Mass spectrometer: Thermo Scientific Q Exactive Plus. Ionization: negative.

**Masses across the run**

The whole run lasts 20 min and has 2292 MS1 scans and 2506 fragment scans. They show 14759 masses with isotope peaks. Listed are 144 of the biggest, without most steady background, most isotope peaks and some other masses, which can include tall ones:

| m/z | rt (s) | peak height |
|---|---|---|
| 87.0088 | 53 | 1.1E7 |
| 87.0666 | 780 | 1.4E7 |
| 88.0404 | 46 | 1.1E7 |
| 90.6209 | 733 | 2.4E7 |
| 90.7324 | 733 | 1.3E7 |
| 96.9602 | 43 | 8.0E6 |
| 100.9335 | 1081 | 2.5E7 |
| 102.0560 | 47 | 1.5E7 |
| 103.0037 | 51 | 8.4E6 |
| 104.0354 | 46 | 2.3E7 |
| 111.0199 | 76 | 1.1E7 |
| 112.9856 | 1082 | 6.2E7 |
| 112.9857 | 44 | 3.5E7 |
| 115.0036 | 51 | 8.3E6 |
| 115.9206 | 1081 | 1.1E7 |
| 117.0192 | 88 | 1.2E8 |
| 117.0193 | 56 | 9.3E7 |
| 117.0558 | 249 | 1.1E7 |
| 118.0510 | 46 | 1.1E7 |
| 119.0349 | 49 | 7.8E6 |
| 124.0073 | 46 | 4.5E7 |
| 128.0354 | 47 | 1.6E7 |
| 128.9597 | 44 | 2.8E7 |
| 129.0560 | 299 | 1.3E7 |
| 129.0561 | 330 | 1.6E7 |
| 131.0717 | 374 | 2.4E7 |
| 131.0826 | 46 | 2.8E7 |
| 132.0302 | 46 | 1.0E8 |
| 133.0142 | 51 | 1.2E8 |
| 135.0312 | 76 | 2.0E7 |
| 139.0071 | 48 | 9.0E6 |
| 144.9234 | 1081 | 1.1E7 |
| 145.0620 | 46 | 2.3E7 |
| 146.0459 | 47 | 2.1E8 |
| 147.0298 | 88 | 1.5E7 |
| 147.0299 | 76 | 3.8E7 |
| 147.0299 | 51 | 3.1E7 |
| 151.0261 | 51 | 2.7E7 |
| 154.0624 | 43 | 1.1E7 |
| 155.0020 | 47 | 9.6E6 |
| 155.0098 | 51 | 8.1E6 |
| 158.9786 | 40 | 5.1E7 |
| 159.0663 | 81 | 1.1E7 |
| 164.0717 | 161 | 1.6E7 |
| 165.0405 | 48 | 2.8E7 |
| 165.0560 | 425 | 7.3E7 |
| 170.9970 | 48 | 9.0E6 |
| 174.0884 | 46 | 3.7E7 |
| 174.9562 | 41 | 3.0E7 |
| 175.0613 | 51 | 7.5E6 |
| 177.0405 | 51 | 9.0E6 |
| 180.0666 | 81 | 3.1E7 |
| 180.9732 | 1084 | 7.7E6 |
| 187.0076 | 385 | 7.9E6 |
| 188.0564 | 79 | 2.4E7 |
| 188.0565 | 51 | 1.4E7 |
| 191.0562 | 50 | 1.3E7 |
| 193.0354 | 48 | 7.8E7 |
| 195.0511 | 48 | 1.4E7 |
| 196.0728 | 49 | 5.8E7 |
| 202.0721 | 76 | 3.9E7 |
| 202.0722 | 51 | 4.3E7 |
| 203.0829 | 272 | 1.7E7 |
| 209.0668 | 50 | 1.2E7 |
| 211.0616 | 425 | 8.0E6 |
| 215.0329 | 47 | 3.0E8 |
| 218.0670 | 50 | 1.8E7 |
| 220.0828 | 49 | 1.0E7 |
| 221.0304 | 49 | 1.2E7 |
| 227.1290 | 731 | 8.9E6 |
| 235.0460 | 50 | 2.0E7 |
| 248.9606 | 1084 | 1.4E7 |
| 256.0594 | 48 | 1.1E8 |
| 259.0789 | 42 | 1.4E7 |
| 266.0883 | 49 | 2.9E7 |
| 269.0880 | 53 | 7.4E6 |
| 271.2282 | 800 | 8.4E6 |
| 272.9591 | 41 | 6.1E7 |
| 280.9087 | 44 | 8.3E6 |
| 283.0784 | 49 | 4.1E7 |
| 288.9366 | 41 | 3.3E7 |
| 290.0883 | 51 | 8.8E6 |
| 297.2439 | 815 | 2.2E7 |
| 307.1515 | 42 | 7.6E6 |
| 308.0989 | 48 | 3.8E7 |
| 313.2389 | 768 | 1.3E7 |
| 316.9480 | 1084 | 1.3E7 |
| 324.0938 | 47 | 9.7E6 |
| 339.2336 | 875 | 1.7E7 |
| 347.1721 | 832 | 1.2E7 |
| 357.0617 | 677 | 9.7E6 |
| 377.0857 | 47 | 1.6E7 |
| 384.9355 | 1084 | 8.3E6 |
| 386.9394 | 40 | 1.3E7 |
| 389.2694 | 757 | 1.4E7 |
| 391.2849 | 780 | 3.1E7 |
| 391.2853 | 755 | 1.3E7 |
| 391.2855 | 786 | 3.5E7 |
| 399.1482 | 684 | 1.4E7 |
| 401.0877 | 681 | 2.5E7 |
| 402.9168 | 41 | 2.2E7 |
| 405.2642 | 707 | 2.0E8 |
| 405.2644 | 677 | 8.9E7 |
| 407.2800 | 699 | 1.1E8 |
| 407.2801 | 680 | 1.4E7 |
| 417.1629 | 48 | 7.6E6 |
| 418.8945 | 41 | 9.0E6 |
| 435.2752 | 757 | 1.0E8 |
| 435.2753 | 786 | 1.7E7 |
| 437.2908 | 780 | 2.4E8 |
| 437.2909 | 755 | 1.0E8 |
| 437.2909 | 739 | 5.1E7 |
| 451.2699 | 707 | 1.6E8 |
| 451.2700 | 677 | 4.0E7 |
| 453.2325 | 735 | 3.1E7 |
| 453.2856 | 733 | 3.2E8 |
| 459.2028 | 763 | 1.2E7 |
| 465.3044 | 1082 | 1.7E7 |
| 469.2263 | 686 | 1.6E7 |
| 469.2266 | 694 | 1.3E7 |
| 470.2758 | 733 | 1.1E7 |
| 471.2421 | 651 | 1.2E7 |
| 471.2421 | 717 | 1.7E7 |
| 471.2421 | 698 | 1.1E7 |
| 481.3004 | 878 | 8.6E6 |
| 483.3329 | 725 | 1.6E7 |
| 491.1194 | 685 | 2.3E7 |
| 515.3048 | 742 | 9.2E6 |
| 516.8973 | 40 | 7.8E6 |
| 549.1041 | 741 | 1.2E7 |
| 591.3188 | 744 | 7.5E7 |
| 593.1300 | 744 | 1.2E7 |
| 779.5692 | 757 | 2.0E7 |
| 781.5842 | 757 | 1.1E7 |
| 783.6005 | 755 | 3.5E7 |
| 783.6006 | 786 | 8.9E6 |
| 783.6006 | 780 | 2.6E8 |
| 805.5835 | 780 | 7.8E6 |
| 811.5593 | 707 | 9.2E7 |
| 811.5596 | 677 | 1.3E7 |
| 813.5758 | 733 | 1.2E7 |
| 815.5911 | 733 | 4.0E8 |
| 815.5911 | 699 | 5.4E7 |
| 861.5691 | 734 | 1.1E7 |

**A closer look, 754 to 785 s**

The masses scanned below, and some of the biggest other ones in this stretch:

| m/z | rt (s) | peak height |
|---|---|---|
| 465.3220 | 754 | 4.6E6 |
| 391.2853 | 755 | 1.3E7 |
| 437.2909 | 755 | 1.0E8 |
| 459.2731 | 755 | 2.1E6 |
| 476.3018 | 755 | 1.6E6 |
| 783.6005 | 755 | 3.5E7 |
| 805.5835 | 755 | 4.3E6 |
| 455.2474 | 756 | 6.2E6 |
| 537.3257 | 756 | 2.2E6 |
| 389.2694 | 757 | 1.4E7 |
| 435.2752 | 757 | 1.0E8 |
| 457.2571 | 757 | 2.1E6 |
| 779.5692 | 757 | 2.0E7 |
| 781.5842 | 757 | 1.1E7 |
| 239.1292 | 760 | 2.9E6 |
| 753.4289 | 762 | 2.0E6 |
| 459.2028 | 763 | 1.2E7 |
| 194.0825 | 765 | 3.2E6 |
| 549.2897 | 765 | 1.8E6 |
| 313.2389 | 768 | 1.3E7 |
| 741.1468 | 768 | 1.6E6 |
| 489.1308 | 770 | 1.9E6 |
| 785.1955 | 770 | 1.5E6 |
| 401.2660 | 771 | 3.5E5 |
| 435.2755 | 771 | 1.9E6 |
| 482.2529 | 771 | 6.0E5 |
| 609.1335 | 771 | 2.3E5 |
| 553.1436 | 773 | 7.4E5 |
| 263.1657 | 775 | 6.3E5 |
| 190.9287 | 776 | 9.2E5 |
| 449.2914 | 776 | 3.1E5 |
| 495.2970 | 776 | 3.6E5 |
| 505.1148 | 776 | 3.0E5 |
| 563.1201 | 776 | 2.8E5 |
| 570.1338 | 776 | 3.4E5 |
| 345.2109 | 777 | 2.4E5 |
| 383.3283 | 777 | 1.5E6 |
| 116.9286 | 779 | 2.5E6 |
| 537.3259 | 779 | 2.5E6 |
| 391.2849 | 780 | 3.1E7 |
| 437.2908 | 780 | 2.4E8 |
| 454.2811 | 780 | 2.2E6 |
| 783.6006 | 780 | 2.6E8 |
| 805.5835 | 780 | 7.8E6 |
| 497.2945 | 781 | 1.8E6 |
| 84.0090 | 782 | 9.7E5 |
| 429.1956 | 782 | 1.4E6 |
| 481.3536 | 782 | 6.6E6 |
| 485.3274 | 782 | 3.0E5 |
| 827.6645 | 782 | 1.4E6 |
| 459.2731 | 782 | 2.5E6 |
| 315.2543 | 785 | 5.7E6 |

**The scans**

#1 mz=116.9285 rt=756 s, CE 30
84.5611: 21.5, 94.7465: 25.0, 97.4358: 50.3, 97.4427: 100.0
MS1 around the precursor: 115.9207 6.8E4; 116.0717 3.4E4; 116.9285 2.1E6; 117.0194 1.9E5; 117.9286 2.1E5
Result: Likely inorganic or metal-containing ion. A better scan would help confirm this.

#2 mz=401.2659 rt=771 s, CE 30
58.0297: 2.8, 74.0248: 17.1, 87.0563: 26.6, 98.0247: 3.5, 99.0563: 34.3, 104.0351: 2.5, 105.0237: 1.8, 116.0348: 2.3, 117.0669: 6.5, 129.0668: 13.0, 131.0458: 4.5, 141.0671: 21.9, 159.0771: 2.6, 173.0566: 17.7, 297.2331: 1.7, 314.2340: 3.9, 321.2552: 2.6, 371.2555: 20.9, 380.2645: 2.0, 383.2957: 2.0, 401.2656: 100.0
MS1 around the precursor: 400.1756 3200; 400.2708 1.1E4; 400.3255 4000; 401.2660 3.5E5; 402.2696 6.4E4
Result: Likely formula C20H38N2O6 ([M-H]-, ion C20H37N2O6-). Class: Carboxylic acids and derivatives.
Annotated peaks:
- 401.2656: C20H37N2O6- precursor
- 371.2555: C19H35N2O5- (CH2O lost)
- 321.2552: C19H33N2O2- (CH4O4 lost)
- 314.2340: C17H32NO4- (C3H5NO2 lost)
- 173.0566: C6H9N2O4-
- 159.0771: C6H11N2O3-
- 141.0671: C6H9N2O2-
- 131.0458: C4H7N2O3-
- 129.0668: C5H9N2O2-
- 117.0669: C4H9N2O2-
- 116.0348: C4H6NO3-
- 104.0351: C3H6NO3-
- 99.0563: C4H7N2O-
- 98.0247: C4H4NO2-
- 87.0563: C3H7N2O-
- 74.0248: C2H4NO2-
- 58.0297: C2H4NO-
Chance of each structure for C20H38N2O6 [M-H]-:
- CCCCCCCCCCCCC(O)CC(=O)NCC(=O)NC(CO)C(=O)O (in silico): 0.12
- CC(C)CCCCCCCCCC(O)CC(=O)NCC(=O)NC(CO)C(=O)O (in silico): 0.03
- other: 0.85

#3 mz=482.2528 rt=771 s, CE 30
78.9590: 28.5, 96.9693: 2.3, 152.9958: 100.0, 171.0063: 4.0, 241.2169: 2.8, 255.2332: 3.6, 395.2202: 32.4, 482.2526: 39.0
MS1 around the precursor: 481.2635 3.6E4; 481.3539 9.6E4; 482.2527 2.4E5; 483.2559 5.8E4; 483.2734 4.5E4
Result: Tentatively the lipid LPS 15:0 (C21H42NO9P, [M-H]-).
Annotated peaks:
- 482.2526: C21H41NO9P- precursor
- 395.2202: C18H36O7P- (C3H5NO2 lost)
- 171.0063: C3H8O6P-
- 152.9958: C3H6O5P-
- 78.9590: O3P-

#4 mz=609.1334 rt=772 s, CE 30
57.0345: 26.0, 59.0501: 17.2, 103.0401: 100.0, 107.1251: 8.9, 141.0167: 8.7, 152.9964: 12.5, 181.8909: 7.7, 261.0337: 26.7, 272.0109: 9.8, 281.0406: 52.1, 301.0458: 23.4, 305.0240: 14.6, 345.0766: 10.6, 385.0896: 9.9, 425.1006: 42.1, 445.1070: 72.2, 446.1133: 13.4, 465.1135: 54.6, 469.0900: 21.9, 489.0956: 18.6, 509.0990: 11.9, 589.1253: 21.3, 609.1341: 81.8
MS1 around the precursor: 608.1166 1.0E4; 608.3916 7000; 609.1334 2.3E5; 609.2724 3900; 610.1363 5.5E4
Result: Precursor loses HF to 589.1253. No confident formula. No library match.

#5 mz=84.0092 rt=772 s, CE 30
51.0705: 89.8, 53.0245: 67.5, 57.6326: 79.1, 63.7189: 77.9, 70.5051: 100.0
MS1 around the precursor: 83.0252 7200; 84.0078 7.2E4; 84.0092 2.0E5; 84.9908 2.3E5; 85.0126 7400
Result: Composition C3H2NO2-; not identified further. A better scan would help confirm this. Much of the strong signal is not assigned to this ion.

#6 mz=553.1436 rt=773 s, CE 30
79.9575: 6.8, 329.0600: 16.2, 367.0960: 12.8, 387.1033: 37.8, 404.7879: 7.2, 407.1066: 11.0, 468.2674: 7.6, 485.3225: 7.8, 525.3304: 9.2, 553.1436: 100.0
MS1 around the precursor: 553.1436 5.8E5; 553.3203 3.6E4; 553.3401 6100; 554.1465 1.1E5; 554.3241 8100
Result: Tentative formulas, best first: C31H25N2O6S-, score 0.12. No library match.

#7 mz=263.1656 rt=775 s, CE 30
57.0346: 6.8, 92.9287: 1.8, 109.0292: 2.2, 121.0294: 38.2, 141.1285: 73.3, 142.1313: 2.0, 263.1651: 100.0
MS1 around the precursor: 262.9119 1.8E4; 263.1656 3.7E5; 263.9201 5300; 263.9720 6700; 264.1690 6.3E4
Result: Composition C16H23O3-; not identified further. Class: Phenols.
Annotated peaks:
- 263.1651: C16H23O3- precursor
- 141.1285: C9H17O- (C7H6O2 lost)
- 121.0294: C7H5O2- (C9H18O lost)
- 57.0346: C3H5O-

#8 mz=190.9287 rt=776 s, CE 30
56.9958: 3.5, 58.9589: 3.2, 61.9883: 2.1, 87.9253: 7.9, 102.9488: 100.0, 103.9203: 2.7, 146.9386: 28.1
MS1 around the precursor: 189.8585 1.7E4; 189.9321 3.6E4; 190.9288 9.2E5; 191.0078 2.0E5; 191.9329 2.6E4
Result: Likely inorganic or metal-containing ion.

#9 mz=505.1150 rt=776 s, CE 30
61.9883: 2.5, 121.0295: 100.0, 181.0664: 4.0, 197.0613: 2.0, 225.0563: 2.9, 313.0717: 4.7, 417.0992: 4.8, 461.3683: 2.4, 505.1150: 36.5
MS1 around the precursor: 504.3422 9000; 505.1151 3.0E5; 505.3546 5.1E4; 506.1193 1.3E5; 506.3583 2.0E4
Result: Best ion formula, uncertain: C27H21O10-.
Annotated peaks:
- 505.1150: C27H21O10- precursor
- 417.0992: C24H17O7- (C3H4O3 lost)
- 313.0717: C17H13O6- (C10H8O4 lost)
- 181.0664: C13H9O-
- 121.0295: C7H5O2-

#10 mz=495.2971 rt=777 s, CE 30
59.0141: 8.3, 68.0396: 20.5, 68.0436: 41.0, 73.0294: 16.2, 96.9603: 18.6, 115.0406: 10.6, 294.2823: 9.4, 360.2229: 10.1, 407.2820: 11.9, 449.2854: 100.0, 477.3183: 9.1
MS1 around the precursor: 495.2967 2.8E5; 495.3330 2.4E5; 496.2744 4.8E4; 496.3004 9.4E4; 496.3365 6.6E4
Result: Best ion formula, uncertain: C27H43O8-.

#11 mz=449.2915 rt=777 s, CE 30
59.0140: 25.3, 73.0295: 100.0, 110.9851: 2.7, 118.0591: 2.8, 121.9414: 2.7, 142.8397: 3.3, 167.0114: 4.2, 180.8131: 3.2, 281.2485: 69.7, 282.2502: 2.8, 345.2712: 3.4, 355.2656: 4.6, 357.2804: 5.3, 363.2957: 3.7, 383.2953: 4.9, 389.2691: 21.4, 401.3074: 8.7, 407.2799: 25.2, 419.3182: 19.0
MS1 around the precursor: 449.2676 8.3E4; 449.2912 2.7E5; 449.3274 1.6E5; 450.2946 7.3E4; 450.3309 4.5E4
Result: Composition C26H41O6-; not identified further.
Annotated peaks:
- 407.2799: C24H39O5- (C2H2O lost)
- 389.2691: C24H37O4- (C2H4O2 lost)
- 357.2804: C24H37O2- (C2H4O4 lost)
- 355.2656: C24H35O2- (C2H6O4 lost)
- 281.2485: C18H33O2- (C8H8O4 lost)
- 73.0295: C3H5O2-
- 59.0140: C2H3O2-

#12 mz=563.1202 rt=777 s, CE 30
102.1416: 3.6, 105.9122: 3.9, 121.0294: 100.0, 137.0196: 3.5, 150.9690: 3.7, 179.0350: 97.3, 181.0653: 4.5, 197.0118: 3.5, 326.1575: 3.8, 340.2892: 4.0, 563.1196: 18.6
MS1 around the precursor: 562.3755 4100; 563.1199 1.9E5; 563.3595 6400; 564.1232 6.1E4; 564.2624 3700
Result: Likely formula C29H24O12 ([M-H]-, ion C29H23O12-).
Annotated peaks:
- 563.1196: C29H23O12- precursor
- 181.0653: C13H9O-
- 179.0350: C9H7O4-
- 121.0294: C7H5O2-

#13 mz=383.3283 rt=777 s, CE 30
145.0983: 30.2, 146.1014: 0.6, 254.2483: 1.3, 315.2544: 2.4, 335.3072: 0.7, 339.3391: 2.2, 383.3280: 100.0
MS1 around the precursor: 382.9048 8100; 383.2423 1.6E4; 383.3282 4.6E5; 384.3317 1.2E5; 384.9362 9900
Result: Tentatively 2-amino-6-(hexadecanoylamino)hexanoic acid, CCCCCCCCCCCCCCCC(=O)NCCCCC(N)C(=O)O or a related isomer (C22H44N2O3, [M-H]-). Class: Carboxylic acids and derivatives.
Annotated peaks:
- 383.3280: C22H43N2O3- precursor
- 339.3391: C21H43N2O- (CO2 lost)
- 254.2483: C16H32NO- (C6H11NO2 lost)
- 145.0983: C6H13N2O2-

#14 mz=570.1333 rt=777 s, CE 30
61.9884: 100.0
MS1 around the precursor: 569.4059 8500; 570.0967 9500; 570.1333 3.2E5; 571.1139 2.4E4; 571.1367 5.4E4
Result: Tentative formulas, best first: C20H28NO18-, score 0.18. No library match.

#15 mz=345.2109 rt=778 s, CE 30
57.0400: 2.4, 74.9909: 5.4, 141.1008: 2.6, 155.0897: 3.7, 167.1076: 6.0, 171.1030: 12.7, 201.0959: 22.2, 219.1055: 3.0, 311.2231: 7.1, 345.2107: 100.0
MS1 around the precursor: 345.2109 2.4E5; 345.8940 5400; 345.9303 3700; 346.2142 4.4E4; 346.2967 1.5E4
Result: Likely formula C18H34O4S ([M-H]-, ion C18H33O4S-). Class: Fatty Acyls.
Annotated peaks:
- 345.2107: C18H33O4S- precursor
- 311.2231: C18H31O4- (H2S lost)
- 219.1055: C10H19O3S- (C8H14O lost)
- 201.0959: C10H17O2S- (C8H16O2 lost)
- 171.1030: C9H15O3- (C9H18OS lost)
- 167.1076: C10H15O2- (C8H18O2S lost)
- 155.0897: C9H15S- (C9H18O4 lost)
- 74.9909: C2H3OS-
Chance of each structure for C18H34O4S [M-H]-:
- CCCCCC=CC(O)C(S)C(O)CCCCCCCC(=O)O (in silico): 0.11
- other: 0.89

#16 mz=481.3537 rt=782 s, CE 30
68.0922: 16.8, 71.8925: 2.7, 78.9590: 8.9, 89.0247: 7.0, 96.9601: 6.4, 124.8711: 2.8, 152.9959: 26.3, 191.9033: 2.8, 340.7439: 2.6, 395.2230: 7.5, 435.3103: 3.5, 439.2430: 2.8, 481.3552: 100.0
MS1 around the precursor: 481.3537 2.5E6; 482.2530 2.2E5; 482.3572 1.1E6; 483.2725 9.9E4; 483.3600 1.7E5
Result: Precursor loses C2H6O to 435.3103. No confident formula. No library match.

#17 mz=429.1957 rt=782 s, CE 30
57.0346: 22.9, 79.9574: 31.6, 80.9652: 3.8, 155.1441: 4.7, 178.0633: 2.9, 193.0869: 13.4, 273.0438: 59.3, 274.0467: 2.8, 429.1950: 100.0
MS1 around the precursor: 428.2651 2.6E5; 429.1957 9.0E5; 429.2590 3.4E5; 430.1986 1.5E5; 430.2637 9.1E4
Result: Likely formula C21H34O7S ([M-H]-, ion C21H33O7S-).
Annotated peaks:
- 429.1950: C21H33O7S- precursor
- 273.0438: C11H13O6S- (C10H20O lost)
- 193.0869: C11H13O3-
- 155.1441: C10H19O-
- 80.9652: HO3S-
- 57.0346: C3H5O-
Chance of each structure for C21H34O7S [M-H]-:
- CCCCCCCCCC(O)CC(=O)CCc1ccc(OS(=O)(=O)O)c(OC)c1 (in silico): 0.20
- other: 0.80

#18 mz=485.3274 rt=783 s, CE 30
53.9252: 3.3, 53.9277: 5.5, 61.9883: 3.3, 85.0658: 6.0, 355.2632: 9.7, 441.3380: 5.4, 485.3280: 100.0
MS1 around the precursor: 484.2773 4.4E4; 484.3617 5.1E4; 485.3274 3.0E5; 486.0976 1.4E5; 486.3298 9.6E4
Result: Composition C30H45O5-; not identified further.
Annotated peaks:
- 485.3280: C30H45O5- precursor
- 441.3380: C29H45O3- (CO2 lost)
- 355.2632: C24H35O2- (C6H10O3 lost)
- 85.0658: C5H9O-

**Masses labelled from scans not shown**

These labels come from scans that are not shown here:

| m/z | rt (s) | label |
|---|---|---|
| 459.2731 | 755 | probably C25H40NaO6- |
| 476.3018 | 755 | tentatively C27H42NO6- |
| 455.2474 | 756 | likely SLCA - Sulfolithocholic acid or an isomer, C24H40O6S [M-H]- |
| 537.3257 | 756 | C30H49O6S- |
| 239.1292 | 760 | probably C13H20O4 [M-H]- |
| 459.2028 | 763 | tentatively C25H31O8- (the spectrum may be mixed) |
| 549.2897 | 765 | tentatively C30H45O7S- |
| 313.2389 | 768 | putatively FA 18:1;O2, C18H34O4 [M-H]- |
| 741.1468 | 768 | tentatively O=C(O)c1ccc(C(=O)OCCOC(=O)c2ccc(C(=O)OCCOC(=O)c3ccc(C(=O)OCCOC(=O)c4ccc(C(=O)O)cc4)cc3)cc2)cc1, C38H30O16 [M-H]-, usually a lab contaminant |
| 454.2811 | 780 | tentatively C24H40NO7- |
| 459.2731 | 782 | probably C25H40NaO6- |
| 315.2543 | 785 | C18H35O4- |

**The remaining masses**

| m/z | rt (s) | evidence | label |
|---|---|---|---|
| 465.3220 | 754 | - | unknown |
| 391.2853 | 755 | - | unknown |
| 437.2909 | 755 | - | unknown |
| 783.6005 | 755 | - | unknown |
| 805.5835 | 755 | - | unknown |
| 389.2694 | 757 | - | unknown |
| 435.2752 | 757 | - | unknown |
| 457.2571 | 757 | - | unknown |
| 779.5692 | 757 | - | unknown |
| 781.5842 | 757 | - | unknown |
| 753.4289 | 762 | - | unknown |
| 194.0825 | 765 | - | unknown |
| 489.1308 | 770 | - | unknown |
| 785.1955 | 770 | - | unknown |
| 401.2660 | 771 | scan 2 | probably C20H38N2O6 [M-H]- |
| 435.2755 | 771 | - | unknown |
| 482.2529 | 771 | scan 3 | tentatively LPS 15:0, C21H42NO9P [M-H]- |
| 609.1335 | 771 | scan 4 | unknown |
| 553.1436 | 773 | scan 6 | unknown |
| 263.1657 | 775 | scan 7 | C16H23O3- |
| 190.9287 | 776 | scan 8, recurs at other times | probably an inorganic or metal-containing ion (perhaps background, or a peak's tail) |
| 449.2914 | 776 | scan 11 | C26H41O6- |
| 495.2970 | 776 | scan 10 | tentatively C27H43O8- |
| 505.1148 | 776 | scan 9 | tentatively C27H21O10- |
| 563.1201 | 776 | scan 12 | probably C29H24O12 [M-H]- |
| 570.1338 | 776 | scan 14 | unknown |
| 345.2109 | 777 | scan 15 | probably C18H34O4S [M-H]- |
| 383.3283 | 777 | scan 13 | tentatively 2-amino-6-(hexadecanoylamino)hexanoic acid or an isomer, C22H44N2O3 [M-H]- |
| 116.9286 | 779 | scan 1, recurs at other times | probably an inorganic or metal-containing ion (perhaps background, or a peak's tail) |
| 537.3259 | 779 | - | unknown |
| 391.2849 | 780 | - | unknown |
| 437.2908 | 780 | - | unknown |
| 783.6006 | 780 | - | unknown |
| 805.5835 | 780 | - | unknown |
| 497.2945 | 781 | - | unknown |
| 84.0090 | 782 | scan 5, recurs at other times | probably C3H2NO2- (the spectrum may be mixed) (perhaps background, or a peak's tail) |
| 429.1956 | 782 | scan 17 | probably C21H34O7S [M-H]- |
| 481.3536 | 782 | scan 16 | unknown |
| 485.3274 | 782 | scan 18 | C30H45O5- |
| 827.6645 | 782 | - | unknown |